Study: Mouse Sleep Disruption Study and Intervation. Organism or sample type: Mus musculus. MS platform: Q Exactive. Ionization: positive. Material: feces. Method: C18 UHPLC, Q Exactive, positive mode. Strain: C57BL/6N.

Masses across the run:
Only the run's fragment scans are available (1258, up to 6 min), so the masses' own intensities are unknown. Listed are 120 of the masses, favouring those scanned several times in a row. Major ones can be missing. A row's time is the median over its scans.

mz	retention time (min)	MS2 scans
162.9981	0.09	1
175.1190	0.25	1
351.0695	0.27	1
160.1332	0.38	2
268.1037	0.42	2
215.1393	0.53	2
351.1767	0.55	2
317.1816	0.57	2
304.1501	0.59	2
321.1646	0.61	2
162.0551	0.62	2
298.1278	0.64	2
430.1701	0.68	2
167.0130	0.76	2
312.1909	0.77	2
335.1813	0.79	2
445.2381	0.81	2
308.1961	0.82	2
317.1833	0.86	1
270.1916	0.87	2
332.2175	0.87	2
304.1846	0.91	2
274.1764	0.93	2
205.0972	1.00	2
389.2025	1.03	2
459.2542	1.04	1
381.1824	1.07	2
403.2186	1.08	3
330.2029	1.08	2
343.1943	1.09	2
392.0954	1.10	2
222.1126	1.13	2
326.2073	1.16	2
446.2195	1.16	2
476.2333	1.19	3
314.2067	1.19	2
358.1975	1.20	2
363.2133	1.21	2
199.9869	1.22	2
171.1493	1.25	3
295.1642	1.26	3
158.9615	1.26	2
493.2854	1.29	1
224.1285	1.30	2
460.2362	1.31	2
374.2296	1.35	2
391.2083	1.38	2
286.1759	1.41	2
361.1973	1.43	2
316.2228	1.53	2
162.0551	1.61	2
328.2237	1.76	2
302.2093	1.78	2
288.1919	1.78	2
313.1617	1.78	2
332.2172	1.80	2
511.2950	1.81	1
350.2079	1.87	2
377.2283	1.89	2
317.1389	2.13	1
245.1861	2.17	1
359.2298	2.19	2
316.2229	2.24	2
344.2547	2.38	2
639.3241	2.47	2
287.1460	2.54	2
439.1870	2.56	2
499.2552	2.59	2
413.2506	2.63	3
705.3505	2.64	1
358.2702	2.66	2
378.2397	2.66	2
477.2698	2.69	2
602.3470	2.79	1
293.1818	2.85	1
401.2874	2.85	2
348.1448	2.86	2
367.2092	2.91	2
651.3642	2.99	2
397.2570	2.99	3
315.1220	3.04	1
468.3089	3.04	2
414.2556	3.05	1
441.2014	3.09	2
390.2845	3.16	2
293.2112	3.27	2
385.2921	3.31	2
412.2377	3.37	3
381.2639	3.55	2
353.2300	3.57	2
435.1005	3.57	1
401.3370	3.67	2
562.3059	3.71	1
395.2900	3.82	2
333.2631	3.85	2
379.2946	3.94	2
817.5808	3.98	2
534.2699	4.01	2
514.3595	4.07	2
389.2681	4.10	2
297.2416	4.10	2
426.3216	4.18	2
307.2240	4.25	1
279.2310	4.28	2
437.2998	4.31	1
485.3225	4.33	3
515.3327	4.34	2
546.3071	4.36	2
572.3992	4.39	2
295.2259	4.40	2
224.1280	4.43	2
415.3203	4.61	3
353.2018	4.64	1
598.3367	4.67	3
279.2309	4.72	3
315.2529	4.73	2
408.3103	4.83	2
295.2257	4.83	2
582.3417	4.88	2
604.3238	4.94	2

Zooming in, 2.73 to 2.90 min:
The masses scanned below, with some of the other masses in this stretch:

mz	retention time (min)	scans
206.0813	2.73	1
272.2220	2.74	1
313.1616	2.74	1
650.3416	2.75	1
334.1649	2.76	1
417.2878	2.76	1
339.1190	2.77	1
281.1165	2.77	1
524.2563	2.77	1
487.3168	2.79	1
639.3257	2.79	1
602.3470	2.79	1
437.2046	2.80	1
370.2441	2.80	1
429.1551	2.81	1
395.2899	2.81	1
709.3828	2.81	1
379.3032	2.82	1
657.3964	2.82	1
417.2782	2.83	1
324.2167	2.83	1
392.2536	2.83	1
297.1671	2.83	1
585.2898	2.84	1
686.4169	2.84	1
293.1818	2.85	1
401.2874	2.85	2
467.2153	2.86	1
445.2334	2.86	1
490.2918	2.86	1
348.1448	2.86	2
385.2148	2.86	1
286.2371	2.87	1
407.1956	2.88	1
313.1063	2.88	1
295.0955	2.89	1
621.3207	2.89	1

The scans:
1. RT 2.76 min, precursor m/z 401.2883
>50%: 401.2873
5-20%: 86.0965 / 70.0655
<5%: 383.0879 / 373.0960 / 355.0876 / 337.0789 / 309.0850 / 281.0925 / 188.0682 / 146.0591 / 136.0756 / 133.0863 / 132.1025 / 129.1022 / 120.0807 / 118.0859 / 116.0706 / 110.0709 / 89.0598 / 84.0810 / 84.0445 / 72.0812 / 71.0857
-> Small ions: 120.0807 C8H10N+, 116.0706 C5H10NO2+, 86.0965 C5H12N+, 72.0812 C4H10N+, 70.0655 C4H8N+. Often a marker: 120.0807 (phenylalanine immonium), 86.0965 (leucine or isoleucine immonium), 70.0655 (proline immonium); isomers are possible. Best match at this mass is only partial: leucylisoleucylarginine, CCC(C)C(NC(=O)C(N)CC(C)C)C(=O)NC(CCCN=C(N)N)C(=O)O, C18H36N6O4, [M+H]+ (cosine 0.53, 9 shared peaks).

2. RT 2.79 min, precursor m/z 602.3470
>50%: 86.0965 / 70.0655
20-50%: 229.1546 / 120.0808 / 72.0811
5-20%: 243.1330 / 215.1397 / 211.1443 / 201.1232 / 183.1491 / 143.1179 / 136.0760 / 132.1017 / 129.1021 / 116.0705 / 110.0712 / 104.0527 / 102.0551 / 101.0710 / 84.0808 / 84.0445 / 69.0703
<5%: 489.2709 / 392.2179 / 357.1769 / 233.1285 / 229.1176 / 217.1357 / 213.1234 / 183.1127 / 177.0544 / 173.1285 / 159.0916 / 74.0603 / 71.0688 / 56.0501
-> Small ions: 120.0808 C8H10N+, 116.0705 C5H10NO2+, 86.0965 C5H12N+, 72.0811 C4H10N+, 70.0655 C4H8N+. Often a marker: 120.0808 (phenylalanine immonium), 86.0965 (leucine or isoleucine immonium), 70.0655 (proline immonium); isomers are possible.

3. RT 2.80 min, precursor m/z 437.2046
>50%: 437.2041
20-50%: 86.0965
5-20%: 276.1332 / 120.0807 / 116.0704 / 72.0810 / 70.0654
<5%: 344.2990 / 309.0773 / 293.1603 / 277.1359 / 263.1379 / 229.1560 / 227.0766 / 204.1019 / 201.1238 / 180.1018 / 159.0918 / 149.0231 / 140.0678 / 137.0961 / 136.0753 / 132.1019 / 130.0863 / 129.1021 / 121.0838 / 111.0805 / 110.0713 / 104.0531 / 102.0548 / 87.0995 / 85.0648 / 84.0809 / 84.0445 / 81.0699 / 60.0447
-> Ion C23H30N2NaO5+, likely [M+Na]+ of C23H30N2O5; structure open. This ion alone may not settle the call.

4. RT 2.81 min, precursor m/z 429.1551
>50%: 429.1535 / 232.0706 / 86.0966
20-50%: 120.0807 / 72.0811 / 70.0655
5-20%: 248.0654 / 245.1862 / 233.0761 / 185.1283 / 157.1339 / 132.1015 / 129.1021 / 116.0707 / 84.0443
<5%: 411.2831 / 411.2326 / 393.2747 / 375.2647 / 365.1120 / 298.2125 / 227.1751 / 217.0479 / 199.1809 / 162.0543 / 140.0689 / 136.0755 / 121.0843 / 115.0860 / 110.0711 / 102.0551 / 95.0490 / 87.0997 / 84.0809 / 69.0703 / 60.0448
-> Small ions: 120.0807 C8H10N+, 116.0707 C5H10NO2+, 86.0966 C5H12N+, 72.0811 C4H10N+, 70.0655 C4H8N+. Often a marker: 120.0807 (phenylalanine immonium), 86.0966 (leucine or isoleucine immonium), 70.0655 (proline immonium); isomers are possible.

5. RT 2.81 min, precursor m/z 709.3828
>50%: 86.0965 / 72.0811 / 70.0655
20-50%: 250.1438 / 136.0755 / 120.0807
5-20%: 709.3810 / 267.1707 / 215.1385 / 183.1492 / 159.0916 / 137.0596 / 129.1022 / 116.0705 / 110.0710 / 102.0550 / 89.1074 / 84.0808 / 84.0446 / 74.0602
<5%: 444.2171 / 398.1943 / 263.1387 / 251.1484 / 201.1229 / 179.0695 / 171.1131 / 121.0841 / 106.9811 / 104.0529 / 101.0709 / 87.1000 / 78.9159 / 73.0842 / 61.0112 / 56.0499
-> Small ions: 120.0807 C8H10N+, 86.0965 C5H12N+, 84.0808 C5H10N+, 72.0811 C4H10N+, 70.0655 C4H8N+. Often a marker: 120.0807 (phenylalanine immonium), 86.0965 (leucine or isoleucine immonium), 84.0808 (lysine or pipecolate immonium); isomers are possible.

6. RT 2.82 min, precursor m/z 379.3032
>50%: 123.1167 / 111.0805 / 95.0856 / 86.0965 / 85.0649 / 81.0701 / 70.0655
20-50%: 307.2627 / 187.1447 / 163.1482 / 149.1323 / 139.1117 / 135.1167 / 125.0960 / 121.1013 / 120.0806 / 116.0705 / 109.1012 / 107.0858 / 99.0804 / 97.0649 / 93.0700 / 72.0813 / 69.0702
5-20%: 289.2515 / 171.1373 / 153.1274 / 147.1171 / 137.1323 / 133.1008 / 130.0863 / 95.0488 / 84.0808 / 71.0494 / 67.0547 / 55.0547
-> Small ions: 123.1167 C9H15+, 95.0856 C7H11+, 86.0965 C5H12N+, 81.0701 C6H9+, 70.0655 C4H8N+. Often a marker: 86.0965 (leucine or isoleucine immonium), 70.0655 (proline immonium); isomers are possible.

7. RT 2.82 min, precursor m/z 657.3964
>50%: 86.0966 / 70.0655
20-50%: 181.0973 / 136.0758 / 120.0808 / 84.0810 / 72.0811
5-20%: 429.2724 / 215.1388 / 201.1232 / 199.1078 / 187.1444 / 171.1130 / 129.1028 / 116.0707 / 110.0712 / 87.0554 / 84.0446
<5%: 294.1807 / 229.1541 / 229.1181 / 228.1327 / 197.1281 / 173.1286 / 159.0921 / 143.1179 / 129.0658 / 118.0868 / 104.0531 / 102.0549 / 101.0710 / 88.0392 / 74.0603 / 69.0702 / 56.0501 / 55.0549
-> Small ions: 120.0808 C8H10N+, 86.0966 C5H12N+, 84.0810 C5H10N+, 72.0811 C4H10N+, 70.0655 C4H8N+. Often a marker: 120.0808 (phenylalanine immonium), 86.0966 (leucine or isoleucine immonium), 84.0810 (lysine or pipecolate immonium); isomers are possible. Ranked ion formulas (unconfirmed): C33H57N2O11+ 0.10.

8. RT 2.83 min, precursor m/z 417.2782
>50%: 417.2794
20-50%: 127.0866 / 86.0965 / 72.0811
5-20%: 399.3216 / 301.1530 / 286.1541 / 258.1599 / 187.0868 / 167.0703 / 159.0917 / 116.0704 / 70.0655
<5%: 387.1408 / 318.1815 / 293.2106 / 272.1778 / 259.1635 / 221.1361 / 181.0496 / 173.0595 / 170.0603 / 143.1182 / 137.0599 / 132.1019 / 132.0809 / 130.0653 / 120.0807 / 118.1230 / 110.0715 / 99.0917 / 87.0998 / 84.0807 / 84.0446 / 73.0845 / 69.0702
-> Small ions: 132.0809 C9H10N+, 116.0704 C5H10NO2+, 86.0965 C5H12N+, 72.0811 C4H10N+, 70.0655 C4H8N+. Often a marker: 86.0965 (leucine or isoleucine immonium), 70.0655 (proline immonium); isomers are possible. Ranked ion formulas (unconfirmed): C21H41N2O4S+ 0.10.

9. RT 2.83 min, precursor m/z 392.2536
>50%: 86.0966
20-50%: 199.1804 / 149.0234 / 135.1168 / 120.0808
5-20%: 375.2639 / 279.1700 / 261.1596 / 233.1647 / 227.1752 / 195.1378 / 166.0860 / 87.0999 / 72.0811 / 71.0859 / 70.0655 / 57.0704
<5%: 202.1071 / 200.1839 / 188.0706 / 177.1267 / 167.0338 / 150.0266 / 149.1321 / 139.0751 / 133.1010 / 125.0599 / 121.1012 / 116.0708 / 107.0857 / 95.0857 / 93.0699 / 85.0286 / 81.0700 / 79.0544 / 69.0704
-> [M+H]+ of C21H33N3O4; a weak lead is Leu-Ile-Phe, CCC(C)C(NC(=O)C(N)CC(C)C)C(=O)NC(Cc1ccccc1)C(=O)O or something close to it. Class: Polypeptides.

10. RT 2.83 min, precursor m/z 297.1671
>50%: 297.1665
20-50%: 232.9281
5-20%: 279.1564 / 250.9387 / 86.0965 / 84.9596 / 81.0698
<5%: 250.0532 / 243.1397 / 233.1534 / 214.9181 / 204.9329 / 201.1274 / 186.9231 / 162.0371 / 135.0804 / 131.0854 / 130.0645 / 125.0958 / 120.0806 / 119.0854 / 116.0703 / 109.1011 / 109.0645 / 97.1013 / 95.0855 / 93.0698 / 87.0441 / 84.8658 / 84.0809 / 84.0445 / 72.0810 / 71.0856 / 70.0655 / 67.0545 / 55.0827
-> Mass differences fit H2O to 279.1564. Small ions: 95.0855 C7H11+, 86.0965 C5H12N+, 81.0698 C6H9+, 72.0810 C4H10N+, 70.0655 C4H8N+. Often a marker: 86.0965 (leucine or isoleucine immonium), 70.0655 (proline immonium); isomers are possible.

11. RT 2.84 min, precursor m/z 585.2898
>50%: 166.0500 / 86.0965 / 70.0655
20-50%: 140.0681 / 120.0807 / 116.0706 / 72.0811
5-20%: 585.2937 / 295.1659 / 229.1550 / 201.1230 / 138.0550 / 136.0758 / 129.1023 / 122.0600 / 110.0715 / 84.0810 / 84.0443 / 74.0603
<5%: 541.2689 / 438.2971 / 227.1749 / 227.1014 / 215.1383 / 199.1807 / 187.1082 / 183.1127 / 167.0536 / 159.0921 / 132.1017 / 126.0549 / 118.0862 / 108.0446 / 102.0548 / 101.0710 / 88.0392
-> Best ion formula, uncertain: C30H41N4O8+. This ion alone may not settle the call.

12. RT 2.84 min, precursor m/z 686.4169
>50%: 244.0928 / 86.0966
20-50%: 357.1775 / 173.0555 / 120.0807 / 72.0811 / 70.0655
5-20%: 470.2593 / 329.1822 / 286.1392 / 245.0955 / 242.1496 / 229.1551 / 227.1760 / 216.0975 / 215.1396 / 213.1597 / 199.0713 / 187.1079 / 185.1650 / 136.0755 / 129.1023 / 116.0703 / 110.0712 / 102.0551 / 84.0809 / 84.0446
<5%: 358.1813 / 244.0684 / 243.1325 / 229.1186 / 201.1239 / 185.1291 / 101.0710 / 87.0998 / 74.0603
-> Small ions: 120.0807 C8H10N+, 86.0966 C5H12N+, 84.0809 C5H10N+, 72.0811 C4H10N+, 70.0655 C4H8N+. Often a marker: 120.0807 (phenylalanine immonium), 86.0966 (leucine or isoleucine immonium), 70.0655 (proline immonium); isomers are possible.

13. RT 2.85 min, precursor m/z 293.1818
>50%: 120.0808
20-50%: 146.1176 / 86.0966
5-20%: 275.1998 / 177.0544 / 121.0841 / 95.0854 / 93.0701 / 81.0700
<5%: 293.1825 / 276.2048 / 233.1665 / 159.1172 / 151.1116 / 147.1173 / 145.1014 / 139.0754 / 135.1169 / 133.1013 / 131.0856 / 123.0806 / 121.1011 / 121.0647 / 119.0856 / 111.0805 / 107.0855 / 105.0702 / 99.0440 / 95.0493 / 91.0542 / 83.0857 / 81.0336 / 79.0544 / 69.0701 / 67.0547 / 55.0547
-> Small ions: 95.0854 C7H11+, 93.0701 C7H9+, 86.0966 C5H12N+, 81.0700 C6H9+. Often a marker: 86.0966 (leucine or isoleucine immonium); isomers are possible. Ranked ion formulas (unconfirmed): C11H25N4O5+ 0.09.

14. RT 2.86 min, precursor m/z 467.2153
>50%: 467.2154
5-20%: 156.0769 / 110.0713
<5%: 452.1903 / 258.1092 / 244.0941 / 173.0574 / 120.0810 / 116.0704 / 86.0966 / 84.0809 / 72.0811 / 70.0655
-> [M+Na]+ of C24H32N2O6; best candidate, uncertain: JBIR-94, COc1cc(CCC(=O)NCCCCNC(=O)CCc2ccc(O)c(OC)c2)ccc1O. This ion alone may not settle the call.

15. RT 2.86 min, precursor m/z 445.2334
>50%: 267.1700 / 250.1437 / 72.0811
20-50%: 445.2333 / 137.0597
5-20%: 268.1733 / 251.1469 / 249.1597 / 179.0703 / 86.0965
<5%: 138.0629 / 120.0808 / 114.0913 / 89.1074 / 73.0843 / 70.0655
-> Appears at about the same time as scan 14, and the two masses fit one molecule, C24H32N2O6, as [M+Na]+ there and [M+H]+ here. Assigned ions: 267.1700 C14H23N2O3+, 250.1437 C14H20NO3+, 137.0597 C8H9O2+, 72.0811 C4H10N+. [M+H]+ of C24H32N2O6; best candidate, uncertain: JBIR-94, COc1cc(CCC(=O)NCCCCNC(=O)CCc2ccc(O)c(OC)c2)ccc1O. Class: Phenols.
Possible structures for C24H32N2O6 [M+H]+ (probability):
JBIR-94, COc1cc(CCC(=O)NCCCCNC(=O)CCc2ccc(O)c(OC)c2)ccc1O, p=0.70
other, p=0.30

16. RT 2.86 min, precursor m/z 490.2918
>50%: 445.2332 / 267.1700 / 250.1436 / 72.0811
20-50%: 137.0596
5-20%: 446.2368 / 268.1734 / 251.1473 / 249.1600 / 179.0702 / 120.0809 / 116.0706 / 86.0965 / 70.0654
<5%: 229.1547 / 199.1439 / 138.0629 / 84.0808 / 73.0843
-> Mass differences fit C2H7N to 445.2332. Fragment formulas: 445.2332 C24H33N2O6+, 267.1700 C14H23N2O3+, 250.1436 C14H20NO3+. Best ion formula, uncertain: C26H40N3O6+.

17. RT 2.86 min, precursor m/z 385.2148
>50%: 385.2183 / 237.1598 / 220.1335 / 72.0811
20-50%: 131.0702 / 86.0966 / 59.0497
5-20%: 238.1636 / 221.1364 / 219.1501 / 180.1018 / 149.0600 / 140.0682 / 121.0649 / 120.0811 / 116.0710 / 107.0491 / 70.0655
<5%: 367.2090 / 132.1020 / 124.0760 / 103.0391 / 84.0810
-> Small ions: 116.0710 C5H10NO2+, 86.0966 C5H12N+, 72.0811 C4H10N+, 70.0655 C4H8N+, 59.0497 C3H7O+. Often a marker: 86.0966 (leucine or isoleucine immonium); isomers are possible. Ranked ion formulas (unconfirmed): C19H33N2O4S+ 0.23.

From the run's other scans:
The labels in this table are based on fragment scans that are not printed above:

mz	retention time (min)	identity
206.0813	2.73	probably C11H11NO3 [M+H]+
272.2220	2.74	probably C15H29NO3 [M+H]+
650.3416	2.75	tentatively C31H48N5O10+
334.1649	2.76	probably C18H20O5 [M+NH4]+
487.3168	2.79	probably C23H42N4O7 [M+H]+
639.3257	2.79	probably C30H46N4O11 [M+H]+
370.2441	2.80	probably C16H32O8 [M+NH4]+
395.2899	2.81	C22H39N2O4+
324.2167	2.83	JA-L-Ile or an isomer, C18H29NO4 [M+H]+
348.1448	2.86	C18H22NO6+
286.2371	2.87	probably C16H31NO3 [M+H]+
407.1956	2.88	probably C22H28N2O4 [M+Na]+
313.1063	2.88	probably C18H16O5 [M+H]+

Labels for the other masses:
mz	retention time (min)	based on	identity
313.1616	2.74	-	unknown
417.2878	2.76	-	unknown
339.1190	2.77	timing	probably [M+Na]+ of the molecule that gives 334.1649 (C18H20O5)
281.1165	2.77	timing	probably [M+H-2H2O]+ of the molecule that gives 334.1649 (C18H20O5)
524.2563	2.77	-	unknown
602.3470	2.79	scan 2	unknown
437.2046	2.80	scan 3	probably C23H30N2O5 [M+Na]+
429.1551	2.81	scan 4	unknown
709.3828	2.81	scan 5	unknown
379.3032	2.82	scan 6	unknown
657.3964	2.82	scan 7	unknown
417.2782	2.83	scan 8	unknown
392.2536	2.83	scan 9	tentatively Leu-Ile-Phe or an isomer, C21H33N3O4 [M+H]+
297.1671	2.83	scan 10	unknown
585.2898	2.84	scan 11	tentatively C30H41N4O8+
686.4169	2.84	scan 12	unknown
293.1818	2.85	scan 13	unknown
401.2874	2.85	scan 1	unknown
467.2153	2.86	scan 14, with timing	probably [M+Na]+ of the molecule that gives 445.2334 (tentatively JBIR-94)
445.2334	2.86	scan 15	tentatively JBIR-94, C24H32N2O6 [M+H]+
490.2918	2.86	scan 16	tentatively C26H40N3O6+
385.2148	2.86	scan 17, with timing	probably [M+H]+ of the molecule that gives 407.1956 (C22H28N2O4)
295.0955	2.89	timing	probably [M+H-H2O]+ of the molecule that gives 313.1063 (C18H16O5)
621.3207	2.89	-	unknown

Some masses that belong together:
- At 2.76 min, 3 masses probably come from one molecule, C18H20O5: 334.1649 [M+NH4]+, 339.1190 [M+Na]+ and 281.1165 [M+H-2H2O]+.
- At 2.86 min, 2 masses probably come from one molecule, tentatively JBIR-94 (C24H32N2O6): 445.2334 [M+H]+ and 467.2153 [M+Na]+.
- At 2.88 min, 2 masses probably come from one molecule, C22H28N2O4: 407.1956 [M+Na]+ and 385.2148 [M+H]+.
- At 2.88 min, 2 masses probably come from one molecule, C18H16O5: 313.1063 [M+H]+ and 295.0955 [M+H-H2O]+.